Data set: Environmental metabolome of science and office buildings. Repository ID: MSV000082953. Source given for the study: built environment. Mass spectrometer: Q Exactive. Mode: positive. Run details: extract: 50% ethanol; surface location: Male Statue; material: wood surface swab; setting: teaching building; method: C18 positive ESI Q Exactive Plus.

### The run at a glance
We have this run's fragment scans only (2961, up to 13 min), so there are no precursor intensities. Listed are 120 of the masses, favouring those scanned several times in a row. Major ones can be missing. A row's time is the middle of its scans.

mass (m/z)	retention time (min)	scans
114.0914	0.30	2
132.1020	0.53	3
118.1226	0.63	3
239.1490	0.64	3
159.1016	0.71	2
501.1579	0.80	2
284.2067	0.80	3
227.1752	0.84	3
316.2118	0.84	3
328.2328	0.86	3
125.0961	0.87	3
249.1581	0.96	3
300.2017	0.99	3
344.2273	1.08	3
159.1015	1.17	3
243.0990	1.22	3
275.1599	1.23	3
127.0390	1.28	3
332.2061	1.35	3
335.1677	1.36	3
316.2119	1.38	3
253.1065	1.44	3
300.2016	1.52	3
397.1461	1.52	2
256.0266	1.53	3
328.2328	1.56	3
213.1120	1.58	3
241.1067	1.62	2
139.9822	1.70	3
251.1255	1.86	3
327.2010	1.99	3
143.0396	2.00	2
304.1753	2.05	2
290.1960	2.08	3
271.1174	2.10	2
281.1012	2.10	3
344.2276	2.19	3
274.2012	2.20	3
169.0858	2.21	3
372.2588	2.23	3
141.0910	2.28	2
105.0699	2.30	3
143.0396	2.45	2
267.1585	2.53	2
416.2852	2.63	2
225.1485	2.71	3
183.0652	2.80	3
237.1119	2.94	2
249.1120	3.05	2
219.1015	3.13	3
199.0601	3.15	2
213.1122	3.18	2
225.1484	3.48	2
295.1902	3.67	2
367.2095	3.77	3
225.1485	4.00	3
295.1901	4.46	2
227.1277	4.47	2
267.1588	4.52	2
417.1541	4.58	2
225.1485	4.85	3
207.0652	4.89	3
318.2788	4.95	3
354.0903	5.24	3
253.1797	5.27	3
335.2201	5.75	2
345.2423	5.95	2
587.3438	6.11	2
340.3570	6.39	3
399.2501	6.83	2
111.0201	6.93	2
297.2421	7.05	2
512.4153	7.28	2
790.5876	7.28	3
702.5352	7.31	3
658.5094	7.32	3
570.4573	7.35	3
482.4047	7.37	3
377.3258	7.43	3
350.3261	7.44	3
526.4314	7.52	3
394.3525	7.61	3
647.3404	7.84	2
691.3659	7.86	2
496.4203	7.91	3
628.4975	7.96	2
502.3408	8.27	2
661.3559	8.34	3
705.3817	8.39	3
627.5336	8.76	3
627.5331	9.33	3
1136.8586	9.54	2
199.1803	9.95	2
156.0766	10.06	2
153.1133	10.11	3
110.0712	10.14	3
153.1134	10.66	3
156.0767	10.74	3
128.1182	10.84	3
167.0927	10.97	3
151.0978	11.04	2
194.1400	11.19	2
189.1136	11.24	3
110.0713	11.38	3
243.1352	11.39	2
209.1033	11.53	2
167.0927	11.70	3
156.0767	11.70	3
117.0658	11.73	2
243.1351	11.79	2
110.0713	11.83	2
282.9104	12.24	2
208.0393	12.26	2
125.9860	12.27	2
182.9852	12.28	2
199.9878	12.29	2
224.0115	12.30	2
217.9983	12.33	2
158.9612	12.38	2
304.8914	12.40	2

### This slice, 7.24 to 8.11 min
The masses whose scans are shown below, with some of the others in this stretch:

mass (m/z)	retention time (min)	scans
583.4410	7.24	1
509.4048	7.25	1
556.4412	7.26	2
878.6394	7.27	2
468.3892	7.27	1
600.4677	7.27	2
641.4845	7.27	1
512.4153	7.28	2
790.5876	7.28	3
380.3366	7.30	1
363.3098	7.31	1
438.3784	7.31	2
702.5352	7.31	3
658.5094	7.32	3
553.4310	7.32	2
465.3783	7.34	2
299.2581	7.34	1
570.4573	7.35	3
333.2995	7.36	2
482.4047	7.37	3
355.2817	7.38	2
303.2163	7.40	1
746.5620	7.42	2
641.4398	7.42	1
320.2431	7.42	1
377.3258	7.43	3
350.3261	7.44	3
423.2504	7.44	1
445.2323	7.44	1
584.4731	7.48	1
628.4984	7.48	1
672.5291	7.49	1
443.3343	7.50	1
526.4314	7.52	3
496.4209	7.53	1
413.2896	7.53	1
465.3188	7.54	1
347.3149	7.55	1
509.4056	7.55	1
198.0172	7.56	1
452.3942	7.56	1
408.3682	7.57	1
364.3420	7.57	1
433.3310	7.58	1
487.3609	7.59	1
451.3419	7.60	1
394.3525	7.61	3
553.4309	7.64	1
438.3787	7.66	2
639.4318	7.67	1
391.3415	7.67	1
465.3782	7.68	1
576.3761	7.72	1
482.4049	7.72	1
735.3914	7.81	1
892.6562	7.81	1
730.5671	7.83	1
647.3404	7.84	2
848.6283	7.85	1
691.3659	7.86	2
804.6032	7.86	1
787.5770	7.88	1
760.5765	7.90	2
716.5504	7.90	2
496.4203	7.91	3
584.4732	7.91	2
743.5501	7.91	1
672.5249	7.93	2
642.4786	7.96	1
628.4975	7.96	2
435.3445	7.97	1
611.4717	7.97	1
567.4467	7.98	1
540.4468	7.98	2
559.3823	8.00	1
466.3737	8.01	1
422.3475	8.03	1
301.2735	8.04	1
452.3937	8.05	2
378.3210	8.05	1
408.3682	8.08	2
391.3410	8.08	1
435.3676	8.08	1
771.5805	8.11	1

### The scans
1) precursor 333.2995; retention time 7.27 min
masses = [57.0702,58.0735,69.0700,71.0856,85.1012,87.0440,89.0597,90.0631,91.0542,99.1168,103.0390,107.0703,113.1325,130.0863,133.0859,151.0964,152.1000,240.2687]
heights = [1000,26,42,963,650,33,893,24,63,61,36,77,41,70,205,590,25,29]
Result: [M+H]+ of C19H40O4; a weak lead is 2-[2-(2-tridecoxyethoxy)ethoxy]ethanol, CCCCCCCCCCCCCOCCOCCOCCO or something close to it. Likely class: Organooxygen compounds.
Fragment ions: 151.0964 C6H15O4+; 113.1325 C8H17+; 107.0703 C4H11O3+; 99.1168 C7H15+; 91.0542 C7H7+; 85.1012 C6H13+; 71.0856 C5H11+; 69.0700 C5H9+; 57.0702 C4H9+

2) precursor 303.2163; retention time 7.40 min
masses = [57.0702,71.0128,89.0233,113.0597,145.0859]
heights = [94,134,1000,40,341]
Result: Tentatively dibutyl 2-butoxybutanedioate, CCCCOC(=O)CC(OCCCC)C(=O)OCCCC (C16H30O5, [M+H]+).
Chance of each structure for C16H30O5 [M+H]+: 0.60 dibutyl 2-butoxybutanedioate, CCCCOC(=O)CC(OCCCC)C(=O)OCCCC; 0.09 bis(2-methylpropyl) 2-(2-methylpropoxy)butanedioate, CC(C)COC(=O)CC(OCC(C)C)C(=O)OCC(C)C; 0.31 not listed
Fragment ions: 145.0859 C7H13O3+; 113.0597 C6H9O2+; 89.0233 C3H5O3+; 71.0128 C3H3O2+; 57.0702 C4H9+

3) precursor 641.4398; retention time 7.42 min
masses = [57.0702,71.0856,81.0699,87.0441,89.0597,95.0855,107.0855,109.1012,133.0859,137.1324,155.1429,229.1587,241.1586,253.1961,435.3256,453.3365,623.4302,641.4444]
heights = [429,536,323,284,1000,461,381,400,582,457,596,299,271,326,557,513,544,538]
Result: Best ion formula, uncertain: C39H61O7+. A better scan would help confirm this.
Fragment ions: 641.4444 C39H61O7+ (precursor); 623.4302 C39H59O6+ (H2O lost); 453.3365 C30H45O3+; 435.3256 C30H43O2+; 241.1586 C17H21O+; 229.1587 C16H21O+; 155.1429 C10H19O+; 137.1324 C10H17+; 109.1012 C8H13+; 107.0855 C8H11+; 95.0855 C7H11+; 87.0441 C4H7O2+; 81.0699 C6H9+; 71.0856 C5H11+; 57.0702 C4H9+

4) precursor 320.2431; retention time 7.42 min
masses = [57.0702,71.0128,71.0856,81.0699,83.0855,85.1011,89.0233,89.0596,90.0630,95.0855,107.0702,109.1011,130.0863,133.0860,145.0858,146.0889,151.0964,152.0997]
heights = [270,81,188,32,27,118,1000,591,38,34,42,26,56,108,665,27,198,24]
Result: Appears at about the same time as scan 2, and the two masses fit one molecule, C16H30O5, as [M+H]+ there and [M+NH4]+ here. That would make the ion C16H34NO5+.
Fragment ions: 151.0964 C6H15O4+; 145.0858 C7H13O3+; 133.0860 C6H13O3+; 107.0702 C4H11O3+; 89.0596 C4H9O2+; 89.0233 C3H5O3+; 85.1011 C6H13+; 71.0856 C5H11+; 71.0128 C3H3O2+; 57.0702 C4H9+

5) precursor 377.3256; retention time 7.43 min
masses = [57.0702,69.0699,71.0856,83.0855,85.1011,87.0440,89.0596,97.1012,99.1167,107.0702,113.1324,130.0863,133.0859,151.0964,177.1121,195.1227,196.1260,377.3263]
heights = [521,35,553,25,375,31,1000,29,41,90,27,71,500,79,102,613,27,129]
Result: Ion formula C21H45O5+; adduct and structure open. Likely class: Organooxygen compounds.
Fragment ions: 377.3263 C21H45O5+ (precursor); 195.1227 C8H19O5+; 151.0964 C6H15O4+; 107.0702 C4H11O3+; 99.1167 C7H15+; 85.1011 C6H13+; 71.0856 C5H11+; 57.0702 C4H9+

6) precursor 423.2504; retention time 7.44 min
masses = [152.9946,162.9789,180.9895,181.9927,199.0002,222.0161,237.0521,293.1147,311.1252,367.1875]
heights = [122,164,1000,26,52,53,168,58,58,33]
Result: Likely dibutyl 2-dibutoxyphosphorylbutanedioate, CCCCOC(=O)CC(C(=O)OCCCC)P(=O)(OCCCC)OCCCC (C20H39O7P, [M+H]+).
Chance of each structure for C20H39O7P [M+H]+: 0.75 dibutyl 2-dibutoxyphosphorylbutanedioate, CCCCOC(=O)CC(C(=O)OCCCC)P(=O)(OCCCC)OCCCC; 0.25 not listed
Fragment ions: 311.1252 C12H24O7P+; 293.1147 C12H22O6P+; 237.0521 C8H14O6P+; 199.0002 C4H8O7P+; 180.9895 C4H6O6P+; 162.9789 C4H4O5P+; 152.9946 C3H6O5P+

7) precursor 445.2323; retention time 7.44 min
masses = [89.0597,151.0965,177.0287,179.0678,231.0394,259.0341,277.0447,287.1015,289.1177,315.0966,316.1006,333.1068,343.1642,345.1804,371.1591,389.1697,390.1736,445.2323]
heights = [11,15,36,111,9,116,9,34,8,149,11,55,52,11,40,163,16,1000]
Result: Comes out with scan 6, and the two masses fit one molecule, C20H39O7P, as [M+H]+ there and [M+Na]+ here. Tentatively dibutyl 2-dibutoxyphosphorylbutanedioate, CCCCOC(=O)CC(C(=O)OCCCC)P(=O)(OCCCC)OCCCC (C20H39O7P, [M+Na]+). Likely class: Organic phosphonic acids and derivatives.
Chance of each structure for C20H39O7P [M+Na]+: 0.54 dibutyl 2-dibutoxyphosphorylbutanedioate, CCCCOC(=O)CC(C(=O)OCCCC)P(=O)(OCCCC)OCCCC; 0.06 CC(C)COC(=O)CC(C(=O)OCC(C)C)P(=O)(OCC(C)C)OCC(C)C (in silico); 0.40 not listed
Fragment ions: 445.2323 C20H39NaO7P+ (precursor); 389.1697 C16H31NaO7P+ (C4H8 lost); 371.1591 C16H29NaO6P+ (C4H10O lost); 345.1804 C15H31NaO5P+; 343.1642 C15H29NaO5P+; 333.1068 C12H23NaO7P+; 315.0966 C12H21NaO6P+; 289.1177 C11H23NaO5P+; 287.1015 C11H21NaO5P+; 277.0447 C8H15NaO7P+; 259.0341 C8H13NaO6P+; 231.0394 C7H13NaO5P+; 179.0678 C8H12NaO3+; 177.0287 C4H11NaO4P+; 151.0965 C6H15O4+; 89.0597 C4H9O2+

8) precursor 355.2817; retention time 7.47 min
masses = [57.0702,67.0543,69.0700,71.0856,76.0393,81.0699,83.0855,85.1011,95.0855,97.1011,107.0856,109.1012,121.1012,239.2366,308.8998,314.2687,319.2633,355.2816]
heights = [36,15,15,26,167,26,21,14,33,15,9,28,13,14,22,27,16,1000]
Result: Appears at about the same time as scan 1, and the two masses fit one molecule, C19H40O4, as [M+H]+ there and [M+Na]+ here. So this ion is probably C19H40NaO4+.

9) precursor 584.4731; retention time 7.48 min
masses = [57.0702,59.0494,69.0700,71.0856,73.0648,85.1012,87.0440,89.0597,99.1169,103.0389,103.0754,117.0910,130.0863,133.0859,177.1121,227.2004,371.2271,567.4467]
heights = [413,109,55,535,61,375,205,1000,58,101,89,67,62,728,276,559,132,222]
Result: Ion formula C30H66NO9+; adduct and structure open. Likely class: Organooxygen compounds. A better scan would help confirm this.
Fragment ions: 567.4467 C30H63O9+ (NH3 lost); 371.2271 C16H35O9+; 227.2004 C14H27O2+; 177.1121 C8H17O4+; 133.0859 C6H13O3+; 117.0910 C6H13O2+; 103.0754 C5H11O2+; 103.0389 C4H7O3+; 99.1169 C7H15+; 89.0597 C4H9O2+; 87.0440 C4H7O2+; 85.1012 C6H13+; 73.0648 C4H9O+; 71.0856 C5H11+; 69.0700 C5H9+; 59.0494 C3H7O+; 57.0702 C4H9+

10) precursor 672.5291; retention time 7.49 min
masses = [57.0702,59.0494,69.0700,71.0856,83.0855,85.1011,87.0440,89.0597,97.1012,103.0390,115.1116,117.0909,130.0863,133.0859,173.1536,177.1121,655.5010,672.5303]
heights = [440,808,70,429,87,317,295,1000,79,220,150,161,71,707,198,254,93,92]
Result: By mass alone: 173.1536 C10H21O2+, 133.0859 C6H13O3+, 130.0863 C6H12NO2+, 117.0909 C6H13O2+, 115.1116 C7H15O+, 103.0390 C4H7O3+, 97.1012 C7H13+, 89.0597 C4H9O2+, 87.0440 C4H7O2+, 85.1011 C6H13+, 83.0855 C6H11+, 71.0856 C5H11+, 69.0700 C5H9+, 59.0494 C3H7O+, 57.0702 C4H9+. Commonly read as 133.0859 (polyethylene glycol unit), 89.0597 (polyethylene glycol unit), though other structures fit.

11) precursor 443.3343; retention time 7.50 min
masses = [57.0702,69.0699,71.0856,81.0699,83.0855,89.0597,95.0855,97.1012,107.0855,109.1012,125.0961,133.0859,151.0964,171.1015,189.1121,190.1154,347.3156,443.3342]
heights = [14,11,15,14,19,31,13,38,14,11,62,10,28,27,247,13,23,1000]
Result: C23H48NaO6+; most likely C23H48O6 as [M+Na]+. No structure assigned. Another ion of the same compound would help confirm this.
Fragment ions: 443.3342 C23H48NaO6+ (precursor); 347.3156 C20H43O4+ (C3H5NaO2 lost); 189.1121 C9H17O4+; 171.1015 C9H15O3+; 151.0964 C6H15O4+; 125.0961 C8H13O+; 109.1012 C8H13+; 107.0855 C8H11+; 97.1012 C7H13+; 95.0855 C7H11+; 83.0855 C6H11+; 81.0699 C6H9+; 71.0856 C5H11+; 69.0699 C5H9+; 57.0702 C4H9+

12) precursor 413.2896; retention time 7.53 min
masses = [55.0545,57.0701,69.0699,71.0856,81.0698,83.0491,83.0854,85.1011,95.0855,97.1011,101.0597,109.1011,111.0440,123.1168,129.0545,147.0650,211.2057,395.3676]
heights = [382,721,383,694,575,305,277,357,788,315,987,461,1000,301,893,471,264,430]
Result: Best ion formula, uncertain: C23H41O6+.
Fragment ions: 211.2057 C14H27O+; 147.0650 C6H11O4+; 129.0545 C6H9O3+; 123.1168 C9H15+; 111.0440 C6H7O2+; 109.1011 C8H13+; 101.0597 C5H9O2+; 97.1011 C7H13+; 95.0855 C7H11+; 85.1011 C6H13+; 83.0854 C6H11+; 83.0491 C5H7O+; 81.0698 C6H9+; 71.0856 C5H11+; 69.0699 C5H9+; 57.0701 C4H9+; 55.0545 C4H7+

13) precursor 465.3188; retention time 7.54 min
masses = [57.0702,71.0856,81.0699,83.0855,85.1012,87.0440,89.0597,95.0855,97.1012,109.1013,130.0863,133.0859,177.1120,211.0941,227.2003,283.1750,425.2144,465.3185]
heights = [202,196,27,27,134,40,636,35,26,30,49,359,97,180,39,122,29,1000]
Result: Tentative formulas, best first: C25H46NaO6+ 0.09. By mass alone: 133.0859 C6H13O3+, 130.0863 C6H12NO2+, 95.0855 C7H11+, 89.0597 C4H9O2+, 87.0440 C4H7O2+, 85.1012 C6H13+, 71.0856 C5H11+, 57.0702 C4H9+. Commonly read as 133.0859 (polyethylene glycol unit), 89.0597 (polyethylene glycol unit), though other structures fit.

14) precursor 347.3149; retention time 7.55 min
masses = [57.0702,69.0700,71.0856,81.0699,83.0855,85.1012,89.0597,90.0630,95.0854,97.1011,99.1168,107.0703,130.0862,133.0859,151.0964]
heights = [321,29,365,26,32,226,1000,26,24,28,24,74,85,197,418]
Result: [M+H]+ of C20H42O4; probably 2-[2-(2-tetradecoxyethoxy)ethoxy]ethanol, CCCCCCCCCCCCCCOCCOCCOCCO or a near isomer. Likely class: Organooxygen compounds.
Fragment ions: 151.0964 C6H15O4+; 107.0703 C4H11O3+; 85.1012 C6H13+; 71.0856 C5H11+; 57.0702 C4H9+

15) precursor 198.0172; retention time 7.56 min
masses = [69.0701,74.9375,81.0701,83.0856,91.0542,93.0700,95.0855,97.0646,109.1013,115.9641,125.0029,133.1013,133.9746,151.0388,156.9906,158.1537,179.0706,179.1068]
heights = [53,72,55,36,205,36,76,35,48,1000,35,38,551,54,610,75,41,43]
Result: No confident match or formula.

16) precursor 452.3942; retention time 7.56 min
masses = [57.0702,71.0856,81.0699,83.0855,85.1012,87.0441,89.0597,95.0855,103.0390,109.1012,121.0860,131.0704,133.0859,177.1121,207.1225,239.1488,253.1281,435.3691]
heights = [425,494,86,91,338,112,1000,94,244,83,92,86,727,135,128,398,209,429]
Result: [M+NH4]+ of C24H50O6; a weak lead is CCCCCCCCCCCCCCOCCOCCOCCOCCOCCO or something close to it. Likely class: Organooxygen compounds.
Fragment ions: 435.3691 C24H51O6+ (NH3 lost); 239.1488 C10H23O6+; 207.1225 C9H19O5+; 131.0704 C6H11O3+; 121.0860 C5H13O3+; 109.1012 C8H13+; 103.0390 C4H7O3+; 95.0855 C7H11+; 87.0441 C4H7O2+; 85.1012 C6H13+; 83.0855 C6H11+; 81.0699 C6H9+; 71.0856 C5H11+; 57.0702 C4H9+

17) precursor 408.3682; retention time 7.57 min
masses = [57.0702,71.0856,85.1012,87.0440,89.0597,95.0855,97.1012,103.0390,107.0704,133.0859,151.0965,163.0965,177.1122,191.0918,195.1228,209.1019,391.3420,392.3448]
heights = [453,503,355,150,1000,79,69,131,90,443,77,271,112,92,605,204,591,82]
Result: C22H50NO5+; most likely C22H46O5 as [M+NH4]+. No structure assigned.
Chance of each structure for C22H46O5 [M+NH4]+: 0.43 2-[2-[2-(2-tetradecoxyethoxy)ethoxy]ethoxy]ethanol, CCCCCCCCCCCCCCOCCOCCOCCOCCO; 0.57 not listed
Fragment ions: 391.3420 C22H47O5+ (NH3 lost); 195.1228 C8H19O5+; 163.0965 C7H15O4+; 151.0965 C6H15O4+; 107.0704 C4H11O3+; 103.0390 C4H7O3+; 97.1012 C7H13+; 95.0855 C7H11+; 87.0440 C4H7O2+; 85.1012 C6H13+; 71.0856 C5H11+; 57.0702 C4H9+

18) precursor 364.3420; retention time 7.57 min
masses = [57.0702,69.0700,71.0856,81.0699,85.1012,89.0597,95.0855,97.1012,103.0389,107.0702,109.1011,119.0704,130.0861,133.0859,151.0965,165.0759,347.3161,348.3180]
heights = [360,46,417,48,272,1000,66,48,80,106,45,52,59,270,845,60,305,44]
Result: Appears at about the same time as scan 14, and the two masses fit one molecule, C20H42O4, as [M+H]+ there and [M+NH4]+ here. [M+NH4]+ of C20H42O4; a weak lead is 2-[2-(2-tetradecoxyethoxy)ethoxy]ethanol, CCCCCCCCCCCCCCOCCOCCOCCO or something close to it. Likely class: Organooxygen compounds.
Fragment ions: 347.3161 C20H43O4+ (NH3 lost); 151.0965 C6H15O4+; 119.0704 C5H11O3+; 109.1011 C8H13+; 107.0702 C4H11O3+; 103.0389 C4H7O3+; 97.1012 C7H13+; 95.0855 C7H11+; 85.1012 C6H13+; 81.0699 C6H9+; 71.0856 C5H11+; 69.0700 C5H9+; 57.0702 C4H9+

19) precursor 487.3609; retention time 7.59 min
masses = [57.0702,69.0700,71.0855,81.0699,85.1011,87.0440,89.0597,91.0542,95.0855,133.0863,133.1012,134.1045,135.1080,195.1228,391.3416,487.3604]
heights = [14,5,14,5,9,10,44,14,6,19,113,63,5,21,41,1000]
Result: C25H52NaO7+; most likely C25H52O7 as [M+Na]+. No structure assigned. Another ion of the same compound would help confirm this.
Fragment ions: 487.3604 C25H52NaO7+ (precursor); 391.3416 C22H47O5+ (C3H5NaO2 lost); 195.1228 C8H19O5+; 133.1012 C10H13+; 95.0855 C7H11+; 91.0542 C7H7+; 87.0440 C4H7O2+; 85.1011 C6H13+; 81.0699 C6H9+; 71.0855 C5H11+; 69.0700 C5H9+; 57.0702 C4H9+

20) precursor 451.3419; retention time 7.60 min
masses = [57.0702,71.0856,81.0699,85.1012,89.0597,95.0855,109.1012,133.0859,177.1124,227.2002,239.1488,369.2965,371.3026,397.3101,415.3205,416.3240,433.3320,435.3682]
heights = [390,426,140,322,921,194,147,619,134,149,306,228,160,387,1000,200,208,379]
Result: C27H47O5+; most likely C27H46O5 as [M+H]+. No structure assigned.
Fragment ions: 433.3320 C27H45O4+ (H2O lost); 415.3205 C27H43O3+ (2 H2O lost); 397.3101 C27H41O2+ (3 H2O lost); 227.2002 C14H27O2+; 109.1012 C8H13+; 95.0855 C7H11+; 85.1012 C6H13+; 81.0699 C6H9+; 71.0856 C5H11+; 57.0702 C4H9+

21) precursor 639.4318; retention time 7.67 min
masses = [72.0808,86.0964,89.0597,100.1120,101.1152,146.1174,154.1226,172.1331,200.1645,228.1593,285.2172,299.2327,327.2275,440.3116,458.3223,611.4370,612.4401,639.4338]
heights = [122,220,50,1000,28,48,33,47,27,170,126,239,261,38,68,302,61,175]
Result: C33H59N4O8+; most likely C33H58N4O8 as [M+H]+. No structure assigned. Likely class: Peptidomimetics.
Fragment ions: 639.4338 C33H59N4O8+ (precursor); 611.4370 C32H59N4O7+ (CO lost); 458.3223 C23H44N3O6+; 327.2275 C17H31N2O4+; 299.2327 C16H31N2O3+; 285.2172 C15H29N2O3+; 228.1593 C12H22NO3+; 172.1331 C9H18NO2+; 146.1174 C7H16NO2+; 100.1120 C6H14N+; 86.0964 C5H12N+; 72.0808 C4H10N+

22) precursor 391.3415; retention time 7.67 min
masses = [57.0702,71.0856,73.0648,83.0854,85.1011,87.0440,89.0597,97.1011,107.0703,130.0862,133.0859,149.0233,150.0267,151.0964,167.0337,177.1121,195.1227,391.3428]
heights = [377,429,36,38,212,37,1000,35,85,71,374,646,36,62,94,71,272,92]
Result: C22H47O5+; most likely C22H46O5 as [M+H]+. No structure assigned. Likely class: Organooxygen compounds.
Chance of each structure for C22H46O5 [M+H]+: 0.46 2-[2-[2-(2-tetradecoxyethoxy)ethoxy]ethoxy]ethanol, CCCCCCCCCCCCCCOCCOCCOCCOCCO; 0.54 not listed
Fragment ions: 391.3428 C22H47O5+ (precursor); 195.1227 C8H19O5+; 151.0964 C6H15O4+; 107.0703 C4H11O3+; 85.1011 C6H13+; 71.0856 C5H11+; 57.0702 C4H9+

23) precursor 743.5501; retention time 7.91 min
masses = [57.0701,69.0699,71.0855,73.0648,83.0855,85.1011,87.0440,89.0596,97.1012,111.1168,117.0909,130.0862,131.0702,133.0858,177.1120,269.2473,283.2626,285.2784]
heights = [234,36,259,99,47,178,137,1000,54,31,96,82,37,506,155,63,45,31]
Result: Ion formula C38H79O13+; adduct and structure open. Likely class: Organooxygen compounds.
Fragment ions: 283.2626 C18H35O2+; 269.2473 C17H33O2+; 177.1120 C8H17O4+; 133.0858 C6H13O3+; 117.0909 C6H13O2+; 97.1012 C7H13+; 89.0596 C4H9O2+; 87.0440 C4H7O2+; 85.1011 C6H13+; 83.0855 C6H11+; 73.0648 C4H9O+; 71.0855 C5H11+; 57.0701 C4H9+

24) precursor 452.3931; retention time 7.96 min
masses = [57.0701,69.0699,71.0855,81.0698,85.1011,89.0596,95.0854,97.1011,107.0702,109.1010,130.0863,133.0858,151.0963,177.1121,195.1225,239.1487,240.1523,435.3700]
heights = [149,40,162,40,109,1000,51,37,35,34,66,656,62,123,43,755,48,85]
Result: [M+NH4]+ of C24H50O6; a weak lead is CCCCCCCCCCCCCCOCCOCCOCCOCCOCCO or something close to it. Likely class: Organooxygen compounds.
Fragment ions: 239.1487 C10H23O6+; 195.1225 C8H19O5+; 151.0963 C6H15O4+; 95.0854 C7H11+; 85.1011 C6H13+; 81.0698 C6H9+; 71.0855 C5H11+; 57.0701 C4H9+

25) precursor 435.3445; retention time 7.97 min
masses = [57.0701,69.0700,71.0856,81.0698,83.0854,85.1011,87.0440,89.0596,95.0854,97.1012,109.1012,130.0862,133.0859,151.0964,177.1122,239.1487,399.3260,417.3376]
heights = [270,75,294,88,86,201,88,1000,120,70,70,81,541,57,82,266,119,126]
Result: Ion formula C27H47O4+; adduct and structure open.
Chance of each structure for C27H46O4 [M+H]+: 0.05 cholest-7-en-3beta,5alpha,6alpha,9alpha-tetrol, CC(C)CCCC(C)C1CCC2C3=CC(O)C4(O)CC(O)CCC4(C)C3(O)CCC21C; 0.04 CC(C)CCCC(C)C1CCC2C3CC(=O)OC4(O)CC(O)CCC4(C)C3CCC12C (in silico); 0.04 CC(C)CCCC(C)C1CCC2C3OC(=O)CC4C(O)C(O)CCC4(C)C3CCC12C; 0.87 not listed
Fragment ions: 417.3376 C27H45O3+ (H2O lost); 399.3260 C27H43O2+ (2 H2O lost); 151.0964 C6H15O4+; 109.1012 C8H13+; 97.1012 C7H13+; 95.0854 C7H11+; 87.0440 C4H7O2+; 85.1011 C6H13+; 83.0854 C6H11+; 81.0698 C6H9+; 71.0856 C5H11+; 69.0700 C5H9+; 57.0701 C4H9+

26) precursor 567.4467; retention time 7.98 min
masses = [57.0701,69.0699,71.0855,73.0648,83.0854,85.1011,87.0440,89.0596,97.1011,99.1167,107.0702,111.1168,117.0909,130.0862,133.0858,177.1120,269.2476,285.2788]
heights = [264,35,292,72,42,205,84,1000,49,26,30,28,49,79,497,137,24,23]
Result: [M+H]+ of C30H62O9; a weak lead is CCCCCCCCCCCCCCOCCOCCOCCOCCOCCOCCOCCOCCO or something close to it.
Fragment ions: 177.1120 C8H17O4+; 133.0858 C6H13O3+; 117.0909 C6H13O2+; 97.1011 C7H13+; 89.0596 C4H9O2+; 87.0440 C4H7O2+; 85.1011 C6H13+; 83.0854 C6H11+; 73.0648 C4H9O+; 71.0855 C5H11+; 57.0701 C4H9+

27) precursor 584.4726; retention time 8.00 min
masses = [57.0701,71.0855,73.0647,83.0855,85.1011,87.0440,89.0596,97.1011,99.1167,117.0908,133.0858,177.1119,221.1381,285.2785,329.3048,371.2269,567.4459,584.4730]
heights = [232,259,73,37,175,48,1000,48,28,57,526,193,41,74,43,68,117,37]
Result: Comes out with scan 26, and together they fit one molecule, C30H62O9, as [M+H]+ there and [M+NH4]+ here. So this ion is probably C30H66NO9+.
Fragment ions: 584.4730 C30H66NO9+ (precursor); 567.4459 C30H63O9+ (NH3 lost); 285.2785 C18H37O2+; 221.1381 C10H21O5+; 177.1119 C8H17O4+; 133.0858 C6H13O3+; 117.0908 C6H13O2+; 99.1167 C7H15+; 97.1011 C7H13+; 89.0596 C4H9O2+; 87.0440 C4H7O2+; 85.1011 C6H13+; 83.0855 C6H11+; 73.0647 C4H9O+; 71.0855 C5H11+; 57.0701 C4H9+

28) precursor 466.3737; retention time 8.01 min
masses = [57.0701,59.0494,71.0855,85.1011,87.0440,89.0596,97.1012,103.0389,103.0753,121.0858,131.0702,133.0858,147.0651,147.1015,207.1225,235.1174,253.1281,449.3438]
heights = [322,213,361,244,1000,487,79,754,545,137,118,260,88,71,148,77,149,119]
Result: Best ion formula, uncertain: C24H52NO7+.
Chance of each structure for C24H48O7 [M+NH4]+: 0.26 CCCCCCCCCCCCCCOCCOCCOCCOCCOCC(=O)O; 0.05 CCCCCCCCCCCCOCCOCCOCCOCCOCCOC(C)=O; 0.69 not listed
Fragment ions: 253.1281 C10H21O7+; 235.1174 C10H19O6+; 207.1225 C9H19O5+; 147.1015 C7H15O3+; 147.0651 C6H11O4+; 131.0702 C6H11O3+; 121.0858 C5H13O3+; 103.0753 C5H11O2+; 103.0389 C4H7O3+; 97.1012 C7H13+; 87.0440 C4H7O2+; 85.1011 C6H13+; 71.0855 C5H11+; 59.0494 C3H7O+; 57.0701 C4H9+

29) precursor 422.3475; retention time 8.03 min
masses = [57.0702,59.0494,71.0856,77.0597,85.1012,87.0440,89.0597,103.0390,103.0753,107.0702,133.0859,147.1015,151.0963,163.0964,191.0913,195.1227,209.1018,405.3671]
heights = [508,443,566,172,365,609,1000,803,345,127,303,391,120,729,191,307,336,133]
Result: Ion formula C22H48NO6+; adduct and structure open.
Fragment ions: 209.1018 C8H17O6+; 195.1227 C8H19O5+; 191.0913 C8H15O5+; 163.0964 C7H15O4+; 151.0963 C6H15O4+; 147.1015 C7H15O3+; 107.0702 C4H11O3+; 103.0753 C5H11O2+; 103.0390 C4H7O3+; 87.0440 C4H7O2+; 85.1012 C6H13+; 77.0597 C3H9O2+; 71.0856 C5H11+; 59.0494 C3H7O+; 57.0702 C4H9+

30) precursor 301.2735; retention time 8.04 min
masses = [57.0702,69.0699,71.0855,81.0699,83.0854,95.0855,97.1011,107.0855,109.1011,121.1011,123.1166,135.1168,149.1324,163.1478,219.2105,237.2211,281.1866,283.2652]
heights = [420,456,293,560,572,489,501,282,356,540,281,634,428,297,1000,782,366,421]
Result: C18H37O3+; most likely C18H36O3 as [M+H]+. No structure assigned. Likely class: Fatty Acyls.
Chance of each structure for C18H36O3 [M+H]+: 0.09 ethyl 10-hydroxyhexadecanoate, CCCCCCC(O)CCCCCCCCC(=O)OCC; 0.05 ethyl 9-hydroxyhexadecanoate, CCCCCCCC(O)CCCCCCCC(=O)OCC; 0.86 not listed
Fragment ions: 237.2211 C16H29O+; 219.2105 C16H27+; 163.1478 C12H19+; 149.1324 C11H17+; 135.1168 C10H15+; 123.1166 C9H15+; 121.1011 C9H13+; 109.1011 C8H13+; 107.0855 C8H11+; 97.1011 C7H13+; 95.0855 C7H11+; 83.0854 C6H11+; 81.0699 C6H9+; 71.0855 C5H11+; 69.0699 C5H9+; 57.0702 C4H9+

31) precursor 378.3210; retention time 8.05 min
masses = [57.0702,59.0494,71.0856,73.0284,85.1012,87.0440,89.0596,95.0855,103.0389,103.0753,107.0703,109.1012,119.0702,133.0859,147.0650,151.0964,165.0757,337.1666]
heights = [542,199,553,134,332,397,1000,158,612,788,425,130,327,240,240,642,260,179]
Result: Best ion formula, uncertain: C20H44NO5+.
Fragment ions: 165.0757 C6H13O5+; 151.0964 C6H15O4+; 147.0650 C6H11O4+; 119.0702 C5H11O3+; 109.1012 C8H13+; 107.0703 C4H11O3+; 103.0753 C5H11O2+; 103.0389 C4H7O3+; 95.0855 C7H11+; 87.0440 C4H7O2+; 85.1012 C6H13+; 73.0284 C3H5O2+; 71.0856 C5H11+; 59.0494 C3H7O+; 57.0702 C4H9+

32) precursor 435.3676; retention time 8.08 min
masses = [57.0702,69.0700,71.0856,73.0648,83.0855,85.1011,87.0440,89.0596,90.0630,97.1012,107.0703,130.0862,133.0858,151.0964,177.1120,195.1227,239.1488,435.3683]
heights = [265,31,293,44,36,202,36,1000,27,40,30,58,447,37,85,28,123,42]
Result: Elutes with scan 24, and the two masses fit one molecule, C24H50O6, as [M+NH4]+ there and [M+H]+ here. The ion is then C24H51O6+.
Fragment ions: 435.3683 C24H51O6+ (precursor); 239.1488 C10H23O6+; 85.1011 C6H13+; 73.0648 C4H9O+; 71.0856 C5H11+; 57.0702 C4H9+

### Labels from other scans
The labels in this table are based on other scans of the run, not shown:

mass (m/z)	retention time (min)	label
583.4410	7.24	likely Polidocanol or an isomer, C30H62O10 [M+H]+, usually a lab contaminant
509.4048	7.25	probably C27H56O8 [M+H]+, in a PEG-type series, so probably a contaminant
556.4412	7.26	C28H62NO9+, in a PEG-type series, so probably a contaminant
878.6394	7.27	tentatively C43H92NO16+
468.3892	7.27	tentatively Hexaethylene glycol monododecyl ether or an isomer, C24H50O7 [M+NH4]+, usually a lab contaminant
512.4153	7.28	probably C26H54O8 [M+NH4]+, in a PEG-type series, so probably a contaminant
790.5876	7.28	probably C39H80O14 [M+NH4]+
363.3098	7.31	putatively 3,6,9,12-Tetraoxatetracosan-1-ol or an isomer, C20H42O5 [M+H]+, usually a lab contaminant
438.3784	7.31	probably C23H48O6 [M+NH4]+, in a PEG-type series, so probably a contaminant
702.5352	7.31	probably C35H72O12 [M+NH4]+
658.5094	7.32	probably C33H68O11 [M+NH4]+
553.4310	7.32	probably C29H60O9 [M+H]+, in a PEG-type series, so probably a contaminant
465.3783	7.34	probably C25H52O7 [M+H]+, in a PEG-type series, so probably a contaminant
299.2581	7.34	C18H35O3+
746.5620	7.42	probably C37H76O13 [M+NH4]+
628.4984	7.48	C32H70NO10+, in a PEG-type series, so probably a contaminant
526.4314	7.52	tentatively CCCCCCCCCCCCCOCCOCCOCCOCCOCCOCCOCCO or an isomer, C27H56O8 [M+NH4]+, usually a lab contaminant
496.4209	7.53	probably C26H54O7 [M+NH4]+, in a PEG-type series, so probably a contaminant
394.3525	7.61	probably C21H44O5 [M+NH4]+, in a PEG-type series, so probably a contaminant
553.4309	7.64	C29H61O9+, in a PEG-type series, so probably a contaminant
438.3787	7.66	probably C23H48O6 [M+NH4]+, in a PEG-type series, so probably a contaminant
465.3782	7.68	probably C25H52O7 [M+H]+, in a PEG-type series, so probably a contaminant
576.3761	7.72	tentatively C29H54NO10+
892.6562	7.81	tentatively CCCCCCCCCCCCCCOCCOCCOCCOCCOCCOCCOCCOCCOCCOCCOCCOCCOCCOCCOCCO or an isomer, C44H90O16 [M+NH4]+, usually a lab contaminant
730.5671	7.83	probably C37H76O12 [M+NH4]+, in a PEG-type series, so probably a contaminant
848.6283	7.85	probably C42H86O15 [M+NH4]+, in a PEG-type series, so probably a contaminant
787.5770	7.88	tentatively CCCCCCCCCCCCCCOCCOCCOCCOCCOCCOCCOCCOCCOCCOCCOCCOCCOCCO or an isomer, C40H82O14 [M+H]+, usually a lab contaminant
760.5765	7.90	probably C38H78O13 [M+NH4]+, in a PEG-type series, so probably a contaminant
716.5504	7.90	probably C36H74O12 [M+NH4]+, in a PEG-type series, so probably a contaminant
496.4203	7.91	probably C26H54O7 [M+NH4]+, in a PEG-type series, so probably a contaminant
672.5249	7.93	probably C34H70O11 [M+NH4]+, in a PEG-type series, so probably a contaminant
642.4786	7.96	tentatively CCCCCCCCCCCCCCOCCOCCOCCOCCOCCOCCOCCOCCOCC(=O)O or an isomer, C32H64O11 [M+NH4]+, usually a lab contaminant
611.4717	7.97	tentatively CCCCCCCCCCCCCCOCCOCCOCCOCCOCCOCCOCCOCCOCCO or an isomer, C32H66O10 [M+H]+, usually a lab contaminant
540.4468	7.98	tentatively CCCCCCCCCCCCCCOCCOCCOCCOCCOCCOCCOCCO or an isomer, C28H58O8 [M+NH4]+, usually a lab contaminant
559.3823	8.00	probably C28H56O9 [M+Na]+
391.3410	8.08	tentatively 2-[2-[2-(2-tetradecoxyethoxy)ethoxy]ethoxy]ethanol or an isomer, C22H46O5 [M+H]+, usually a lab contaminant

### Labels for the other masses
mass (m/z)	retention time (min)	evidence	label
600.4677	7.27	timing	probably [M+NH4]+ of the molecule that gives 583.4410 (likely Polidocanol or an isomer), usually a lab contaminant
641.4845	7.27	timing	probably [M+H]+ of the molecule that gives 658.5094 (C33H68O11)
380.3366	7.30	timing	probably [M+NH4]+ of the molecule that gives 363.3098 (putatively 3,6,9,12-Tetraoxatetracosan-1-ol or an isomer), usually a lab contaminant
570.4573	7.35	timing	probably [M+NH4]+ of the molecule that gives 553.4310 (C29H60O9), in a PEG-type series, so probably a contaminant
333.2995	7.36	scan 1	tentatively 2-[2-(2-tridecoxyethoxy)ethoxy]ethanol or an isomer, C19H40O4 [M+H]+, usually a lab contaminant
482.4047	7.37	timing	probably [M+NH4]+ of the molecule that gives 465.3783 (C25H52O7), in a PEG-type series, so probably a contaminant
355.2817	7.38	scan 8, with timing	probably [M+Na]+ of the molecule that gives 333.2995 (tentatively 2-[2-(2-tridecoxyethoxy)ethoxy]ethanol or an isomer), usually a lab contaminant
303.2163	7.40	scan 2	tentatively dibutyl 2-butoxybutanedioate, C16H30O5 [M+H]+, usually a lab contaminant
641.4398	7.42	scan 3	tentatively C39H61O7+
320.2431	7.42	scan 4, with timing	probably [M+NH4]+ of the molecule that gives 303.2163 (tentatively dibutyl 2-butoxybutanedioate), usually a lab contaminant
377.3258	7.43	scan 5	C21H45O5+, in a PEG-type series, so probably a contaminant
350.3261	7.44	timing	probably [M+NH4]+ of the molecule that gives 333.2995 (tentatively 2-[2-(2-tridecoxyethoxy)ethoxy]ethanol or an isomer), usually a lab contaminant
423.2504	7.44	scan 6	likely dibutyl 2-dibutoxyphosphorylbutanedioate, C20H39O7P [M+H]+, usually a lab contaminant
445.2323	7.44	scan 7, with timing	probably [M+Na]+ of the molecule that gives 423.2504 (likely dibutyl 2-dibutoxyphosphorylbutanedioate), usually a lab contaminant
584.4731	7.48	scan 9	probably C30H66NO9+, in a PEG-type series, so probably a contaminant
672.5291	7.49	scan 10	unknown
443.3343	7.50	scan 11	probably C23H48O6 [M+Na]+
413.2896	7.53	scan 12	tentatively C23H41O6+
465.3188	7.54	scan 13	unknown
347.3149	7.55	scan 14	likely 2-[2-(2-tetradecoxyethoxy)ethoxy]ethanol or an isomer, C20H42O4 [M+H]+, usually a lab contaminant
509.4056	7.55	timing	probably [M+H]+ of the molecule that gives 526.4314 (tentatively CCCCCCCCCCCCCOCCOCCOCCOCCOCCOCCOCCO or an isomer), usually a lab contaminant
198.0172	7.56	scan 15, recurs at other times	unknown (perhaps background, or a peak's tail)
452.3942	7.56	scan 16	tentatively CCCCCCCCCCCCCCOCCOCCOCCOCCOCCO or an isomer, C24H50O6 [M+NH4]+, usually a lab contaminant
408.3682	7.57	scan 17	probably C22H46O5 [M+NH4]+, in a PEG-type series, so probably a contaminant
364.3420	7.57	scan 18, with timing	probably [M+NH4]+ of the molecule that gives 347.3149 (likely 2-[2-(2-tetradecoxyethoxy)ethoxy]ethanol or an isomer), usually a lab contaminant
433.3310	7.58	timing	probably [M+H-H2O]+ of the molecule that gives 451.3419 (C27H46O5)
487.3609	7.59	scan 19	probably C25H52O7 [M+Na]+
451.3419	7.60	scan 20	probably C27H46O5 [M+H]+
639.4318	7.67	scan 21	probably C33H58N4O8 [M+H]+
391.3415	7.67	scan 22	probably C22H46O5 [M+H]+, in a PEG-type series, so probably a contaminant
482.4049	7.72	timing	probably [M+NH4]+ of the molecule that gives 465.3782 (C25H52O7), in a PEG-type series, so probably a contaminant
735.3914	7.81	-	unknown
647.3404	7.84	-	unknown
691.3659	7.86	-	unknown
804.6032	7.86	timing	probably [M+NH4]+ of the molecule that gives 787.5770 (C40H82O14), usually a lab contaminant
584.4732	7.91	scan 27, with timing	probably [M+NH4]+ of the molecule that gives 567.4467 (tentatively CCCCCCCCCCCCCCOCCOCCOCCOCCOCCOCCOCCOCCO or an isomer), usually a lab contaminant
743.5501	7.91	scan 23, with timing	probably [M+H]+ of the molecule that gives 760.5765 (C38H78O13), in a PEG-type series, so probably a contaminant
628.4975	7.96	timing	probably [M+NH4]+ of the molecule that gives 611.4717 (tentatively CCCCCCCCCCCCCCOCCOCCOCCOCCOCCOCCOCCOCCOCCO or an isomer), usually a lab contaminant
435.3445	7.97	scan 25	C27H47O4+
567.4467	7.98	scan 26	tentatively CCCCCCCCCCCCCCOCCOCCOCCOCCOCCOCCOCCOCCO or an isomer, C30H62O9 [M+H]+, usually a lab contaminant
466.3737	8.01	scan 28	tentatively C24H52NO7+, in a PEG-type series, so probably a contaminant
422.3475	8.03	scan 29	C22H48NO6+, in a PEG-type series, so probably a contaminant
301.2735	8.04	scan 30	probably C18H36O3 [M+H]+
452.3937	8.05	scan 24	tentatively CCCCCCCCCCCCCCOCCOCCOCCOCCOCCO or an isomer, C24H50O6 [M+NH4]+, usually a lab contaminant
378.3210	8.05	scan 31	tentatively C20H44NO5+, in a PEG-type series, so probably a contaminant
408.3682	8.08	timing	probably [M+NH4]+ of the molecule that gives 391.3410 (C22H46O5), usually a lab contaminant
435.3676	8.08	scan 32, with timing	probably [M+H]+ of the molecule that gives 452.3937 (tentatively CCCCCCCCCCCCCCOCCOCCOCCOCCOCCO or an isomer), usually a lab contaminant
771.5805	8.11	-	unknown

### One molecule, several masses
- At 7.24 min, 2 masses probably come from one molecule, likely Polidocanol or an isomer (C30H62O10), usually a lab contaminant: 583.4410 [M+H]+ and 600.4677 [M+NH4]+.
- At 7.31 min, 2 masses probably come from one molecule, putatively 3,6,9,12-Tetraoxatetracosan-1-ol or an isomer (C20H42O5), usually a lab contaminant: 363.3098 [M+H]+ and 380.3366 [M+NH4]+.
- At 7.32 min, 2 masses probably come from one molecule, C33H68O11: 658.5094 [M+NH4]+ and 641.4845 [M+H]+.
- At 7.32 min, 2 masses probably come from one molecule, C29H60O9, in a PEG-type series, so probably a contaminant: 553.4310 [M+H]+ and 570.4573 [M+NH4]+.
- At 7.34 min, 2 masses probably come from one molecule, C25H52O7, in a PEG-type series, so probably a contaminant: 465.3783 [M+H]+ and 482.4047 [M+NH4]+.
- At 7.36 min, 3 masses probably come from one molecule, tentatively 2-[2-(2-tridecoxyethoxy)ethoxy]ethanol or an isomer (C19H40O4), usually a lab contaminant: 333.2995 [M+H]+, 355.2817 [M+Na]+ and 350.3261 [M+NH4]+.
- At 7.40 min, 2 masses probably come from one molecule, tentatively dibutyl 2-butoxybutanedioate (C16H30O5), usually a lab contaminant: 303.2163 [M+H]+ and 320.2431 [M+NH4]+.
- At 7.44 min, 2 masses probably come from one molecule, likely dibutyl 2-dibutoxyphosphorylbutanedioate (C20H39O7P), usually a lab contaminant: 423.2504 [M+H]+ and 445.2323 [M+Na]+.
- At 7.52 min, 2 masses probably come from one molecule, tentatively CCCCCCCCCCCCCOCCOCCOCCOCCOCCOCCOCCO or an isomer (C27H56O8), usually a lab contaminant: 526.4314 [M+NH4]+ and 509.4056 [M+H]+.
- At 7.55 min, 2 masses probably come from one molecule, likely 2-[2-(2-tetradecoxyethoxy)ethoxy]ethanol or an isomer (C20H42O4), usually a lab contaminant: 347.3149 [M+H]+ and 364.3420 [M+NH4]+.
- At 7.60 min, 2 masses probably come from one molecule, C27H46O5: 451.3419 [M+H]+ and 433.3310 [M+H-H2O]+.
- At 7.68 min, 2 masses probably come from one molecule, C25H52O7, in a PEG-type series, so probably a contaminant: 465.3782 [M+H]+ and 482.4049 [M+NH4]+.
- At 7.88 min, 2 masses probably come from one molecule, tentatively CCCCCCCCCCCCCCOCCOCCOCCOCCOCCOCCOCCOCCOCCOCCOCCOCCOCCO or an isomer (C40H82O14), usually a lab contaminant: 787.5770 [M+H]+ and 804.6032 [M+NH4]+.
- At 7.90 min, 2 masses probably come from one molecule, C38H78O13, in a PEG-type series, so probably a contaminant: 760.5765 [M+NH4]+ and 743.5501 [M+H]+.
- At 7.97 min, 2 masses probably come from one molecule, tentatively CCCCCCCCCCCCCCOCCOCCOCCOCCOCCOCCOCCOCCOCCO or an isomer (C32H66O10), usually a lab contaminant: 611.4717 [M+H]+ and 628.4975 [M+NH4]+.
- At 7.98 min, 2 masses probably come from one molecule, tentatively CCCCCCCCCCCCCCOCCOCCOCCOCCOCCOCCOCCOCCO or an isomer (C30H62O9), usually a lab contaminant: 567.4467 [M+H]+ and 584.4732 [M+NH4]+.
- At 8.05 min, 2 masses probably come from one molecule, tentatively CCCCCCCCCCCCCCOCCOCCOCCOCCOCCO or an isomer (C24H50O6), usually a lab contaminant: 452.3937 [M+NH4]+ and 435.3676 [M+H]+.
- At 8.08 min, 2 masses probably come from one molecule, tentatively 2-[2-[2-(2-tetradecoxyethoxy)ethoxy]ethoxy]ethanol or an isomer (C22H46O5), usually a lab contaminant: 391.3410 [M+H]+ and 408.3682 [M+NH4]+.